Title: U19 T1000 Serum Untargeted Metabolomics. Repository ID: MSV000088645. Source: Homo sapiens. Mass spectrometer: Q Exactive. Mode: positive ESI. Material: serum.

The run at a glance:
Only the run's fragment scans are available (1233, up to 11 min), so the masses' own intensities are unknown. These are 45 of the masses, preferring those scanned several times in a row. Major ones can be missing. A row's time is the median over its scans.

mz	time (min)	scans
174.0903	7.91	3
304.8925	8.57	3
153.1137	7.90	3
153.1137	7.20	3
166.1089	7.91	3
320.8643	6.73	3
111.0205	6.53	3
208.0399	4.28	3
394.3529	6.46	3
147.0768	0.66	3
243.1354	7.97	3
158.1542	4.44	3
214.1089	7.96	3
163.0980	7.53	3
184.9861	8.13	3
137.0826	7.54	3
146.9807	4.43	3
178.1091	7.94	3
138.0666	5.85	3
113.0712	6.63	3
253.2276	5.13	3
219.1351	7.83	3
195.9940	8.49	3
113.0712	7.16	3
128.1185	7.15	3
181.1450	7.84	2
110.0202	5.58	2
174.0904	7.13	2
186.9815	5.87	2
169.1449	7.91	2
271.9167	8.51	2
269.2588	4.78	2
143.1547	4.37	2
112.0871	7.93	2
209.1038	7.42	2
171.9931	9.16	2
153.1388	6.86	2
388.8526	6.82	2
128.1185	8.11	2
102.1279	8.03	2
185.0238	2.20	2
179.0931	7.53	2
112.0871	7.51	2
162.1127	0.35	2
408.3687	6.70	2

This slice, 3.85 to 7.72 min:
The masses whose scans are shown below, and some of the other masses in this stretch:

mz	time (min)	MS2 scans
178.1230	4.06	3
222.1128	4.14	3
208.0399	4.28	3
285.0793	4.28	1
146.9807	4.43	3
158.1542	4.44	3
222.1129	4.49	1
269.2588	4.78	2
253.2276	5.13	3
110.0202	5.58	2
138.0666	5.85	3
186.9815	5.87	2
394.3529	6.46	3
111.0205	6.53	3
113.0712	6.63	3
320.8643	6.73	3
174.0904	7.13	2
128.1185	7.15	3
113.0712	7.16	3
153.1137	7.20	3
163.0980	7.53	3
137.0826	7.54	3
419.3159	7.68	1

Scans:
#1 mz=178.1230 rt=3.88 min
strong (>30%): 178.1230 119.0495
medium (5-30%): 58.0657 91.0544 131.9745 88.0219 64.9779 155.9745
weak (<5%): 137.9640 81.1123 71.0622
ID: The ion is C11H16NO+. Estimated probability 1.00.
Ranked candidates for C11H16NO [M]+: trimethyl(phenacyl)azanium, C[N+](C)(C)CC(=O)c1ccccc1 (0.23); (3-formylphenyl)methyl-trimethylazanium, C[N+](C)(C)Cc1cccc(C=O)c1 (0.18); (2-formylphenyl)methyl-trimethylazanium, C[N+](C)(C)Cc1ccccc1C=O (0.17); (4-formylphenyl)methyl-trimethylazanium, C[N+](C)(C)Cc1ccc(C=O)cc1 (0.04); not listed (0.38)
Peak assignments: 178.1230 = C11H16NO+ precursor; 119.0495 = C8H7O+ (loss of C3H9N); 91.0544 = C7H7+ (loss of C4H9NO); 58.0657 = C3H8N+

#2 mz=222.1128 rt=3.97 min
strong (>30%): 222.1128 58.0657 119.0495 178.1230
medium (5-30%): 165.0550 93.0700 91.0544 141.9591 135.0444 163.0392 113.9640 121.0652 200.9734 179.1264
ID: The ion is C12H16NO3+. Estimated probability 1.00.
Peak assignments: 222.1128 = C12H16NO3+ precursor; 178.1230 = C11H16NO+ (loss of CO2); 165.0550 = C9H9O3+ (loss of C3H7N); 163.0392 = C9H7O3+ (loss of C3H9N); 135.0444 = C8H7O2+ (loss of C4H9NO); 121.0652 = C8H9O+; 119.0495 = C8H7O+; 93.0700 = C7H9+; 91.0544 = C7H7+; 58.0657 = C3H8N+

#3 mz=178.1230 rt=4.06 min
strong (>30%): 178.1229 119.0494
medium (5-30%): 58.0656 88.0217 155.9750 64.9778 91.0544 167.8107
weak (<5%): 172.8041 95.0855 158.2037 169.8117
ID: The ion is C11H16NO+. Estimated probability 1.00.
Ranked candidates for C11H16NO [M]+: trimethyl(phenacyl)azanium, C[N+](C)(C)CC(=O)c1ccccc1 (0.23); (3-formylphenyl)methyl-trimethylazanium, C[N+](C)(C)Cc1cccc(C=O)c1 (0.18); (2-formylphenyl)methyl-trimethylazanium, C[N+](C)(C)Cc1ccccc1C=O (0.17); (4-formylphenyl)methyl-trimethylazanium, C[N+](C)(C)Cc1ccc(C=O)cc1 (0.04); not listed (0.38)
Peak assignments: 178.1229 = C11H16NO+ precursor; 119.0494 = C8H7O+ (loss of C3H9N); 95.0855 = C7H11+ (loss of C4H5NO); 91.0544 = C7H7+ (loss of C4H9NO); 58.0656 = C3H8N+

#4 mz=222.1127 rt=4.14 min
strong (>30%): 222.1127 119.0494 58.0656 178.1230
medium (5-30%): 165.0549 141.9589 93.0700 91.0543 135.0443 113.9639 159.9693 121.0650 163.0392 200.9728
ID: The ion is C12H16NO3+. Estimated probability 1.00.
Peak assignments: 222.1127 = C12H16NO3+ precursor; 178.1230 = C11H16NO+ (loss of CO2); 165.0549 = C9H9O3+ (loss of C3H7N); 163.0392 = C9H7O3+ (loss of C3H9N); 135.0443 = C8H7O2+ (loss of C4H9NO); 121.0650 = C8H9O+; 119.0494 = C8H7O+; 93.0700 = C7H9+; 91.0543 = C7H7+; 58.0656 = C3H8N+

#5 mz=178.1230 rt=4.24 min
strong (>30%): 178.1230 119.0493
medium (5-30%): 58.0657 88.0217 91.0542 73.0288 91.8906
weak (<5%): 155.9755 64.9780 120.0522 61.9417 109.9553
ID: The ion is C11H16NO+. Estimated probability 1.00.
Ranked candidates for C11H16NO [M]+: trimethyl(phenacyl)azanium, C[N+](C)(C)CC(=O)c1ccccc1 (0.40); (2-formylphenyl)methyl-trimethylazanium, C[N+](C)(C)Cc1ccccc1C=O (0.14); (3-formylphenyl)methyl-trimethylazanium, C[N+](C)(C)Cc1cccc(C=O)c1 (0.10); (4-formylphenyl)methyl-trimethylazanium, C[N+](C)(C)Cc1ccc(C=O)cc1 (0.03); not listed (0.33)
Peak assignments: 178.1230 = C11H16NO+ precursor; 119.0493 = C8H7O+ (loss of C3H9N); 91.0542 = C7H7+ (loss of C4H9NO); 58.0657 = C3H8N+

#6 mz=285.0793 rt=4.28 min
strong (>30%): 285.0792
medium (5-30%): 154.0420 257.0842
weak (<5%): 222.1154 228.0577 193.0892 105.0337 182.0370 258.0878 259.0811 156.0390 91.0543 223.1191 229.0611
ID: Ion C16H14ClN2O+, likely [M+H]+ of C16H13ClN2O; structure open. Estimated probability 1.00.
Peak assignments: 285.0792 = C16H14ClN2O+ precursor; 257.0842 = C15H14ClN2+ (loss of CO); 228.0577 = C14H11ClN+ (loss of C2H3NO); 222.1154 = C15H14N2+•; 193.0892 = C14H11N+•; 182.0370 = C9H9ClNO+; 154.0420 = C8H9ClN+; 105.0337 = C7H5O+; 91.0543 = C7H7+

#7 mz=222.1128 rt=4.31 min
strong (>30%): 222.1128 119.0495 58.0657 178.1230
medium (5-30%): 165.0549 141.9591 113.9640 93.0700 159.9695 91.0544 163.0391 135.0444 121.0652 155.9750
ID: The ion is C12H16NO3+. Estimated probability 1.00.
Peak assignments: 222.1128 = C12H16NO3+ precursor; 178.1230 = C11H16NO+ (loss of CO2); 165.0549 = C9H9O3+ (loss of C3H7N); 163.0391 = C9H7O3+ (loss of C3H9N); 135.0444 = C8H7O2+ (loss of C4H9NO); 121.0652 = C8H9O+; 119.0495 = C8H7O+; 93.0700 = C7H9+; 91.0544 = C7H7+; 58.0657 = C3H8N+

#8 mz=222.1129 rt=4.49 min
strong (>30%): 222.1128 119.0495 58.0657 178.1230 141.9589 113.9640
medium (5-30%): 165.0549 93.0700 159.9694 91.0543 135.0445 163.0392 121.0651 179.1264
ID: The ion is C12H16NO3+. Estimated probability 1.00.
Peak assignments: 222.1128 = C12H16NO3+ precursor; 178.1230 = C11H16NO+ (loss of CO2); 165.0549 = C9H9O3+ (loss of C3H7N); 163.0392 = C9H7O3+ (loss of C3H9N); 135.0445 = C8H7O2+ (loss of C4H9NO); 121.0651 = C8H9O+; 119.0495 = C8H7O+; 93.0700 = C7H9+; 91.0543 = C7H7+; 58.0657 = C3H8N+

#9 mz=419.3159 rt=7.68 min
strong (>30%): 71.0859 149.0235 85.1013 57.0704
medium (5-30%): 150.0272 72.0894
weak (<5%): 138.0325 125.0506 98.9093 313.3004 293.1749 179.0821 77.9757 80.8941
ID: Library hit: Diisononyl phthalate; C26H42O4; [M+H]+; CC(C)CCCCCCOC(=O)c1ccccc1C(=O)OCCCCCCC(C)C. No standard was run, so an isomer is possible.
Peak assignments: 293.1749 = C17H25O4+; 149.0235 = C8H5O3+; 85.1013 = C6H13+; 71.0859 = C5H11+; 57.0704 = C4H9+

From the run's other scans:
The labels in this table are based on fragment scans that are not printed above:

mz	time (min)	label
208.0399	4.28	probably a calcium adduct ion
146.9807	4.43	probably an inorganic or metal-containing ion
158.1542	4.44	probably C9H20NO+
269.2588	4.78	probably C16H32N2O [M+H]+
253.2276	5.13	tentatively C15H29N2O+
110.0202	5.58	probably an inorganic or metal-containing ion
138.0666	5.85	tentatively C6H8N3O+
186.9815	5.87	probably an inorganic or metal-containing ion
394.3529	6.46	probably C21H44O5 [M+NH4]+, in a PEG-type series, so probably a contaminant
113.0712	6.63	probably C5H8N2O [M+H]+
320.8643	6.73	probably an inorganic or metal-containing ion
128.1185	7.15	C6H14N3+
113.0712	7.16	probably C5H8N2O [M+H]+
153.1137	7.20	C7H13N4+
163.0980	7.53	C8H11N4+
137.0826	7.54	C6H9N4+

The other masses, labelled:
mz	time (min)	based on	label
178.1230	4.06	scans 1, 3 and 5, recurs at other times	C11H16NO+ (perhaps background, or a peak's tail)
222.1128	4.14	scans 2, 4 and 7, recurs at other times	C12H16NO3+ (perhaps background, or a peak's tail)
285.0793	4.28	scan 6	probably C16H13ClN2O [M+H]+
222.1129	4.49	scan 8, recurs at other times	C12H16NO3+ (perhaps background, or a peak's tail)
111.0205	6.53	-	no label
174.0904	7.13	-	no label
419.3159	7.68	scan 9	putatively Diisononyl phthalate or an isomer, C26H42O4 [M+H]+, usually a lab contaminant